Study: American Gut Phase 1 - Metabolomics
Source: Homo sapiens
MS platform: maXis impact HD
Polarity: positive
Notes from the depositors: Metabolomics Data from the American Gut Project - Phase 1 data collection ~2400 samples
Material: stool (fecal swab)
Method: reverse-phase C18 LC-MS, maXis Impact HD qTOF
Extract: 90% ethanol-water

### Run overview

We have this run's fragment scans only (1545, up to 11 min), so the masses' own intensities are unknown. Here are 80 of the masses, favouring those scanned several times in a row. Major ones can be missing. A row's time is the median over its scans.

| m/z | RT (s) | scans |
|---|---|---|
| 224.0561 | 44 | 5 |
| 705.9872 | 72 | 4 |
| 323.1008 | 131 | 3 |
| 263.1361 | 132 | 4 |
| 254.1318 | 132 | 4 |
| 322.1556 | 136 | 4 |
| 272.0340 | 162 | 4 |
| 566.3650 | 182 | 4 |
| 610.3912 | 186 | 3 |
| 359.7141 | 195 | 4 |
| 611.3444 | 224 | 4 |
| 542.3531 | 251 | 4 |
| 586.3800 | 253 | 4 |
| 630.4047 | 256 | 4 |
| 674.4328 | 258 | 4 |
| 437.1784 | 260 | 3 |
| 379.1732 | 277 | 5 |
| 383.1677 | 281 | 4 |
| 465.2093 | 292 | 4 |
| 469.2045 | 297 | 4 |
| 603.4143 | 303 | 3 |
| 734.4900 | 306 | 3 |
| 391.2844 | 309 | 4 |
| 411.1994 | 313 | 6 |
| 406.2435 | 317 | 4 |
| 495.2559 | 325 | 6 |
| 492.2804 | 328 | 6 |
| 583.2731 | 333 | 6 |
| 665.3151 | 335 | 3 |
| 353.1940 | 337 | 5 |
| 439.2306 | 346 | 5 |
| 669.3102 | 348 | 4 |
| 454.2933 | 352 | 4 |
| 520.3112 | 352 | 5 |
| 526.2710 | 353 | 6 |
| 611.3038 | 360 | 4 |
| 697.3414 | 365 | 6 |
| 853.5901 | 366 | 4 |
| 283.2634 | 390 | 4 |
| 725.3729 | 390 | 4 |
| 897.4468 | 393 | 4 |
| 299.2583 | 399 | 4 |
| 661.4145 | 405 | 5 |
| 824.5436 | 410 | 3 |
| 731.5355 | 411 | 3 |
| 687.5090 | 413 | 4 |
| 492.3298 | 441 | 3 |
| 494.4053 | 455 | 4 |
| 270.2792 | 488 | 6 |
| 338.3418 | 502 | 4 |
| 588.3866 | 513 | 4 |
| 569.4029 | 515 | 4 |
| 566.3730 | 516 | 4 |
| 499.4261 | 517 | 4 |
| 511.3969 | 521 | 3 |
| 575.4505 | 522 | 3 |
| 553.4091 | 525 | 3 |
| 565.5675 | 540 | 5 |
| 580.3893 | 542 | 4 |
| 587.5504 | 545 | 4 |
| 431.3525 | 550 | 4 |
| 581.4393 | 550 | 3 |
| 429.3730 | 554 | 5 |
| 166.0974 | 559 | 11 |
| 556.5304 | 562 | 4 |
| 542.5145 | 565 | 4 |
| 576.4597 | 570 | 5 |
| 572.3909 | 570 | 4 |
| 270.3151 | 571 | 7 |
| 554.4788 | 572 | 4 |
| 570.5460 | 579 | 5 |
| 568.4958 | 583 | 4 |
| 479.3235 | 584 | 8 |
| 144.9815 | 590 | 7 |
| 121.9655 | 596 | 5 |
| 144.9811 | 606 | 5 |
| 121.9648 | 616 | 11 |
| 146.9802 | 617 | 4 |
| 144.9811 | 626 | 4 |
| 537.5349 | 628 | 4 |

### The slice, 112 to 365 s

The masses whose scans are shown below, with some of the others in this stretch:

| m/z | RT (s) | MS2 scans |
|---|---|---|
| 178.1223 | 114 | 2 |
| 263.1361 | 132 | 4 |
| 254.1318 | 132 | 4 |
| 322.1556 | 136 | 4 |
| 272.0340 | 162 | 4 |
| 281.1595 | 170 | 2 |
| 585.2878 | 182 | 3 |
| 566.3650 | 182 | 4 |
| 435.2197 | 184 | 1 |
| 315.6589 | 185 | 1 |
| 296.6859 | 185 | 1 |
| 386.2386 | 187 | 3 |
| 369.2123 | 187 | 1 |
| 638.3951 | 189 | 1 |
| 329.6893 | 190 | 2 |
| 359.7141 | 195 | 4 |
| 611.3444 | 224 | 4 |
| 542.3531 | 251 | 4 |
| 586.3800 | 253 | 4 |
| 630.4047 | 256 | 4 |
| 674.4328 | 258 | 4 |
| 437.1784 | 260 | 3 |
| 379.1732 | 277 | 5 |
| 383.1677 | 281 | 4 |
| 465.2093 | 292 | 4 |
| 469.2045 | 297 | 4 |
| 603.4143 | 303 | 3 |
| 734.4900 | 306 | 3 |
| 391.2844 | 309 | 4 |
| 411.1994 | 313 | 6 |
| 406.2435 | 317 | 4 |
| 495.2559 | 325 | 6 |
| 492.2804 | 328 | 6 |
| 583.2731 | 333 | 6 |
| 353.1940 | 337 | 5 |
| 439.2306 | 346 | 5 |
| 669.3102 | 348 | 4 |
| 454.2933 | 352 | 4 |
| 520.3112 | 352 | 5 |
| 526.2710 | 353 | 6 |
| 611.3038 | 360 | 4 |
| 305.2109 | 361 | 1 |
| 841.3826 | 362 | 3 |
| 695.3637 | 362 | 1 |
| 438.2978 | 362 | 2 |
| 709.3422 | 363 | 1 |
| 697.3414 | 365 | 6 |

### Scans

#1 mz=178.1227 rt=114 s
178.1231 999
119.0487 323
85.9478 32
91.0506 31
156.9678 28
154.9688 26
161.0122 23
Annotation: Ion formula C11H16NO+; adduct and structure open. Estimated probability 0.99.
Peaks:
  119.0487 = C8H7O+ (loss of C3H9N)
  178.1231 = C11H16NO+ precursor

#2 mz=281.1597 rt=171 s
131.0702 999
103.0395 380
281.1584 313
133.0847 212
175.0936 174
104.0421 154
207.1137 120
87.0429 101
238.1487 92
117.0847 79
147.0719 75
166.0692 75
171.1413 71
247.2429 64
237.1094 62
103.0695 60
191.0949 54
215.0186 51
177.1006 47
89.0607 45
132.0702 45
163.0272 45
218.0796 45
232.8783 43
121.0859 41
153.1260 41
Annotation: Likely formula C12H24O7 ([M+H]+, ion C12H25O7+). Estimated probability 0.90.
Structure candidates for C12H24O7 [M+H]+, most likely first:
  CCOC(=O)COCCOCCOCCOCCO 0.20
  O=CCOCCOCCOCCOCCOCCO 0.05
  OCCOCCOC=COCCOCCOCCO 0.05
  OCCOC=COCCOCCOCCOCCO 0.04
  none of these 0.66
Peaks:
  87.0429 = C4H7O2+
  103.0395 = C4H7O3+
  121.0859 = C5H13O3+
  131.0702 = C6H11O3+
  133.0847 = C6H13O3+
  281.1584 = C12H25O7+ precursor

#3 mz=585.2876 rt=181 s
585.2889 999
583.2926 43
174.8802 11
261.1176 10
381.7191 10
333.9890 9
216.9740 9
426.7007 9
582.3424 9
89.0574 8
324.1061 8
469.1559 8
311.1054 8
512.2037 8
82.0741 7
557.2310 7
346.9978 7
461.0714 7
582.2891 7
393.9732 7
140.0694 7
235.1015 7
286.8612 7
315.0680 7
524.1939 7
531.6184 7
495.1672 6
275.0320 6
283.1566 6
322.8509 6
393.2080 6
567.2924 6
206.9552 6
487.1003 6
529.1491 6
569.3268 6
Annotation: Best ion formula, uncertain: C24H50KO13+. This scan alone may not settle the call.

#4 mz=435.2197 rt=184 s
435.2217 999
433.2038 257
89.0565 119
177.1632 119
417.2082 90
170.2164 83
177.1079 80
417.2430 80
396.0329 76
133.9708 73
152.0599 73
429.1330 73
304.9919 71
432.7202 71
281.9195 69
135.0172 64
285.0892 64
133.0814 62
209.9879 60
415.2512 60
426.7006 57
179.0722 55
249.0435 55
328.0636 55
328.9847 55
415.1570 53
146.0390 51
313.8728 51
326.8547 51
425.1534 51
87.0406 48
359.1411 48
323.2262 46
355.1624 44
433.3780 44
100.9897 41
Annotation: Ion formula C18H36NaO10+; adduct and structure open. This ion alone may not settle the call.

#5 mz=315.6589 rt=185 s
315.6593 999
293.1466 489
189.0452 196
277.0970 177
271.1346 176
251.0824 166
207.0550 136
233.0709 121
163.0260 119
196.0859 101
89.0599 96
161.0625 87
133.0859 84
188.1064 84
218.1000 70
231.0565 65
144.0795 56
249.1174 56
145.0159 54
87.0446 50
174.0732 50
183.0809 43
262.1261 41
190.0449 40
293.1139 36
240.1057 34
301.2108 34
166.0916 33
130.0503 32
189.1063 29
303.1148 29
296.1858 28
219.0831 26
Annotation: Low-mass fragments fit 89.0599 C4H9O2+, 87.0446 C4H7O2+. Often a marker: 89.0599 (polyethylene glycol unit); isomers are possible.

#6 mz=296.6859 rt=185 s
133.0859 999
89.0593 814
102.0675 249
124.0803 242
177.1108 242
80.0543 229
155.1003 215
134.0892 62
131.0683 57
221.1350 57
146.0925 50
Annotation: Low-mass fragments fit 89.0593 C4H9O2+. Often a marker: 89.0593 (polyethylene glycol unit); isomers are possible.

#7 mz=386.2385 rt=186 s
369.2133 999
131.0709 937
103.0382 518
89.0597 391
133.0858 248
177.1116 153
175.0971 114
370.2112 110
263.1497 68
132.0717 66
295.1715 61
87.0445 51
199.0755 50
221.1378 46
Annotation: [M+NH4]+ of C16H32O9; best candidate, uncertain: CCOC(=O)COCCOCCOCCOCCOCCOCCO. Estimated probability 0.64. Class: Carboxylic acids and derivatives.
Structure candidates for C16H32O9 [M+NH4]+, most likely first:
  CCOC(=O)COCCOCCOCCOCCOCCOCCO 0.64
  none of these 0.36
Peaks:
  87.0445 = C4H7O2+
  89.0597 = C4H9O2+
  103.0382 = C4H7O3+
  131.0709 = C6H11O3+
  133.0858 = C6H13O3+
  175.0971 = C8H15O4+
  177.1116 = C8H17O4+
  199.0755 = C13H11O2+
  221.1378 = C10H21O5+
  369.2133 = C16H33O9+ (loss of NH3)

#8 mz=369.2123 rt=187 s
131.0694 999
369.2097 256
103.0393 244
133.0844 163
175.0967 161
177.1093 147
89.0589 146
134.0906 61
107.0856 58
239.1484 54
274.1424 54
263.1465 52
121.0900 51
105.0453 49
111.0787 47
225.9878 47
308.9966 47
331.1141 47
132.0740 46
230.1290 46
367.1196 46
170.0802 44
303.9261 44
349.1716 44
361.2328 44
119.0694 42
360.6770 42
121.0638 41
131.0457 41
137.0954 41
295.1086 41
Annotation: Appears at about the same time as scan 7, and together they fit one molecule, C16H32O9, as [M+NH4]+ there and [M+H]+ here. The ion is then C16H33O9+.
Structure candidates for C16H32O9 [M+H]+, most likely first:
  CCOC(=O)COCCOCCOCCOCCOCCOCCO 0.14
  COC(=O)CCOCCOCCOCCOCCOCCOCCO 0.09
  none of these 0.77
Peaks:
  89.0589 = C4H9O2+
  103.0393 = C4H7O3+
  107.0856 = C8H11+
  119.0694 = C5H11O3+
  121.0638 = C8H9O+
  131.0694 = C6H11O3+
  137.0954 = C9H13O+
  175.0967 = C8H15O4+
  239.1484 = C10H23O6+
  369.2097 = C16H33O9+ precursor

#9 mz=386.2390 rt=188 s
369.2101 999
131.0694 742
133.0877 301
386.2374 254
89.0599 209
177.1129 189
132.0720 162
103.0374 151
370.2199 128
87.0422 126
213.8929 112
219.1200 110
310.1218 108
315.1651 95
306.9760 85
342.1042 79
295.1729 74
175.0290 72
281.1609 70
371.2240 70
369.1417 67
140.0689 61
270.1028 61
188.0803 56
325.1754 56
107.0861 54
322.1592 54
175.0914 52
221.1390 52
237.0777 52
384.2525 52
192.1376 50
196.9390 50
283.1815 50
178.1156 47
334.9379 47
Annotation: Ion formula C16H36NO9+; adduct and structure open. Estimated probability 0.99. Class: Carboxylic acids and derivatives.
Peaks:
  89.0599 = C4H9O2+
  107.0861 = C8H11+
  131.0694 = C6H11O3+
  177.1129 = C8H17O4+
  192.1376 = C12H18NO+
  221.1390 = C10H21O5+
  295.1729 = C13H27O7+ (loss of C3H9NO2)
  315.1651 = C12H27O9+ (loss of C4H9N)
  369.2101 = C16H33O9+ (loss of NH3)
  386.2374 = C16H36NO9+ precursor

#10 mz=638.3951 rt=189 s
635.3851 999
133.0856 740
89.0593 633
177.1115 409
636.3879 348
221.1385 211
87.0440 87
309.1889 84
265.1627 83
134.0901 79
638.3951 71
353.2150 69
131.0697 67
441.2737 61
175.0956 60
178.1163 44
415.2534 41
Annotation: Likely formula C27H56O15 ([M+NH4]+, ion C27H60NO15+). Estimated probability 0.89. Class: Organooxygen compounds.
Structure candidates for C27H56O15 [M+NH4]+, most likely first:
  OCCOCCOCCOCCOCCOCCOCCOCCOCCOCCOCCOCCOCCOCO (in silico) 0.06
  OCCOCCOCCOCCOCCOCCOCCOCCOCCOCCOCCOCCOCC(O)CO (in silico) 0.05
  none of these 0.89
Peaks:
  87.0440 = C4H7O2+
  89.0593 = C4H9O2+
  131.0697 = C6H11O3+
  133.0856 = C6H13O3+
  175.0956 = C8H15O4+
  177.1115 = C8H17O4+
  221.1385 = C10H21O5+
  265.1627 = C12H25O6+
  309.1889 = C14H29O7+
  415.2534 = C18H39O10+

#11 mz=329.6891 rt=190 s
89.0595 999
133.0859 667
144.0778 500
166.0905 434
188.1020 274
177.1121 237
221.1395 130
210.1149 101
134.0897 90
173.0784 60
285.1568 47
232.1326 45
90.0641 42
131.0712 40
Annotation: Low-mass fragments fit 89.0595 C4H9O2+. Often a marker: 89.0595 (polyethylene glycol unit); isomers are possible.

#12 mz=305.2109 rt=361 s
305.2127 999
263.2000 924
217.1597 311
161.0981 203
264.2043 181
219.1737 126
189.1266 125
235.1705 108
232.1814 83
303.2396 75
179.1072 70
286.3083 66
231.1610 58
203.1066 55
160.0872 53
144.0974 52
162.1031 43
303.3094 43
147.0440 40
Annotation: Ion formula C19H29O3+; adduct and structure open. This scan alone may not settle the call. Estimated probability 0.97.
Peaks:
  147.0440 = C9H7O2+
  179.1072 = C11H15O2+
  189.1266 = C13H17O+
  203.1066 = C13H15O2+
  219.1737 = C15H23O+ (loss of C4H6O2)
  263.2000 = C17H27O2+ (loss of C2H2O)
  305.2127 = C19H29O3+ precursor

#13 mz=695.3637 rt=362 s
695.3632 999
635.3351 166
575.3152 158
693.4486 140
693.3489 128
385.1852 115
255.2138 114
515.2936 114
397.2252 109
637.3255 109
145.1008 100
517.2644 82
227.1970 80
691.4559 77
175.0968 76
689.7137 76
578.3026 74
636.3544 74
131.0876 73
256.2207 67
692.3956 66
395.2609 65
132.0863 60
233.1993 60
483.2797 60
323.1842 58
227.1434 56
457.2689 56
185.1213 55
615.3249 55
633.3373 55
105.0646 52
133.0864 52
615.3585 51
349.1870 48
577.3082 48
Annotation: Ion formula C36H55O13+; adduct and structure open. This scan alone may not settle the call.

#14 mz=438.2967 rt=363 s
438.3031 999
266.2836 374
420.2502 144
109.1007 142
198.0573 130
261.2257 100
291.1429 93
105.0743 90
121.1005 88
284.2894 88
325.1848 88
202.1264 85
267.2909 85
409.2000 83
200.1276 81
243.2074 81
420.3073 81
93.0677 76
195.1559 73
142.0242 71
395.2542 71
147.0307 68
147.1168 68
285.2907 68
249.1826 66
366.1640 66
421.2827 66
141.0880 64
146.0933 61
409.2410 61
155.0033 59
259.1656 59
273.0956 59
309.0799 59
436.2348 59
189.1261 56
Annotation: Low-mass fragments fit 147.1168 C11H15+, 121.1005 C9H13+, 109.1007 C8H13+.

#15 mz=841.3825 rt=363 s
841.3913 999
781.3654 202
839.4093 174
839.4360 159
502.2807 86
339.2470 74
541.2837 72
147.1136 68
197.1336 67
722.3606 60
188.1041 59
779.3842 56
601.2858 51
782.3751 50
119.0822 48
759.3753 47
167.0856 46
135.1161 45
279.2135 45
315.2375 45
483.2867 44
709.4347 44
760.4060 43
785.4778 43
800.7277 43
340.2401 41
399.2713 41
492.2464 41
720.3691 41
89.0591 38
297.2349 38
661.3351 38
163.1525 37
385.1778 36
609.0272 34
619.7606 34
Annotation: Low-mass fragments fit 135.1161 C10H15+, 89.0591 C4H9O2+. Often a marker: 89.0591 (polyethylene glycol unit); isomers are possible.

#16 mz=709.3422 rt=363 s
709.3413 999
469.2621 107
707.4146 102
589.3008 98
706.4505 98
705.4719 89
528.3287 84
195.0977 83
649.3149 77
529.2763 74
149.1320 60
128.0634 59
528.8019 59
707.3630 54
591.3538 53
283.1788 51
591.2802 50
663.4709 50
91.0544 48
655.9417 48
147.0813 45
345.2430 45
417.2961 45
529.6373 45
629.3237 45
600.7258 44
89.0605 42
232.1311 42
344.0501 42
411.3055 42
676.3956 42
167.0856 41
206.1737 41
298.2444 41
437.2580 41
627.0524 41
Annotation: Best ion formula, uncertain: C34H54NaO14+. This scan alone may not settle the call. Estimated probability 0.73.
Peaks:
  89.0605 = C4H9O2+
  91.0544 = C7H7+
  149.1320 = C11H17+
  167.0856 = C13H11+
  195.0977 = C9H16NaO3+
  345.2430 = C22H33O3+
  417.2961 = C24H42NaO4+
  469.2621 = C21H41O11+
  529.2763 = C28H42NaO8+
  591.3538 = C33H51O9+
  649.3149 = C32H50NaO12+ (loss of C2H4O2)
  709.3413 = C34H54NaO14+ precursor

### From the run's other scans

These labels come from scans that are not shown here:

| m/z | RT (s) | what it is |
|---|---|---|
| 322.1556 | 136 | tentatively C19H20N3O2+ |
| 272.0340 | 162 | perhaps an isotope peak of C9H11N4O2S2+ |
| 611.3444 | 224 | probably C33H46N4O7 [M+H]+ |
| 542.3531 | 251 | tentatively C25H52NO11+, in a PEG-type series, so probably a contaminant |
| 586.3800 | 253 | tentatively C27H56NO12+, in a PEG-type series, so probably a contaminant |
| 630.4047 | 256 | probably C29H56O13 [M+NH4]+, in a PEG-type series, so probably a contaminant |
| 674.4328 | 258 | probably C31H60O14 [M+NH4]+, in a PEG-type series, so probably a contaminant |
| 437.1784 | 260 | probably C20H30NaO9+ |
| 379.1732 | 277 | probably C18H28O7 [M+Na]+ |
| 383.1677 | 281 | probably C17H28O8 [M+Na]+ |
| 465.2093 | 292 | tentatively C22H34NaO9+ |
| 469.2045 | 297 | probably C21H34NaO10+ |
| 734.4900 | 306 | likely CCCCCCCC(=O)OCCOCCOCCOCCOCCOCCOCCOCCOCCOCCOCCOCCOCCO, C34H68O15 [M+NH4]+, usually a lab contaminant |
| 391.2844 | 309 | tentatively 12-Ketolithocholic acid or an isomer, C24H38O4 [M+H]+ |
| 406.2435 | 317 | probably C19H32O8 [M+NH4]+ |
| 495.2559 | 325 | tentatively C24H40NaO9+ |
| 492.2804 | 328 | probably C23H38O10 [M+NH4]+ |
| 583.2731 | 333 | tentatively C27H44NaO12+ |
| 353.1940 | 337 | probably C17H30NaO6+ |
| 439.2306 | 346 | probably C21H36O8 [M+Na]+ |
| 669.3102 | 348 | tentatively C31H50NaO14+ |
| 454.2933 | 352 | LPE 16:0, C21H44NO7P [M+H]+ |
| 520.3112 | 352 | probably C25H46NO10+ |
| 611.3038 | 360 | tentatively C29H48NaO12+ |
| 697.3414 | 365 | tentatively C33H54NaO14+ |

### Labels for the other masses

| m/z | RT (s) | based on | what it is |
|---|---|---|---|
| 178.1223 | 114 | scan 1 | C11H16NO+ |
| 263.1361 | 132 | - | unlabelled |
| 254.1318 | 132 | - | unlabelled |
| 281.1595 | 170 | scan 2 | probably C12H24O7 [M+H]+ |
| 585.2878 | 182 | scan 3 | tentatively C24H50KO13+ |
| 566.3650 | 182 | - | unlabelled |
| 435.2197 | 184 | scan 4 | probably C18H36NaO10+ |
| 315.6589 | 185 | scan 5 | unlabelled |
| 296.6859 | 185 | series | likely an ethoxylated polymer, one of a series with steps of C2H4O |
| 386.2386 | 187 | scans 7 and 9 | tentatively CCOC(=O)COCCOCCOCCOCCOCCOCCO, C16H32O9 [M+NH4]+, usually a lab contaminant |
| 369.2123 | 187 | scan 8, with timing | probably [M+H]+ of the molecule that gives 386.2386 (tentatively CCOC(=O)COCCOCCOCCOCCOCCOCCO), usually a lab contaminant |
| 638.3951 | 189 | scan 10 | probably C27H56O15 [M+NH4]+ |
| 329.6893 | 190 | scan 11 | unlabelled |
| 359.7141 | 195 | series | likely an ethoxylated polymer, one of a series with steps of C2H4O |
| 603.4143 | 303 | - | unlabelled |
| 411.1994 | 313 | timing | probably [M+Na]+ of the molecule that gives 406.2435 (C19H32O8) |
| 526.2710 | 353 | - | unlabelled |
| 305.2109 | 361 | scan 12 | probably C19H29O3+ |
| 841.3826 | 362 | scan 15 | unlabelled |
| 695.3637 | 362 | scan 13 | probably C36H55O13+ |
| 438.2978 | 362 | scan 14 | unlabelled |
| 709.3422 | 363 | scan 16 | tentatively C34H54NaO14+ |

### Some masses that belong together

- At 187 s, 2 masses probably come from one molecule, tentatively CCOC(=O)COCCOCCOCCOCCOCCOCCO (C16H32O9), usually a lab contaminant: 386.2386 [M+NH4]+ and 369.2123 [M+H]+.
- At 317 s, 2 masses probably come from one molecule, C19H32O8: 406.2435 [M+NH4]+ and 411.1994 [M+Na]+.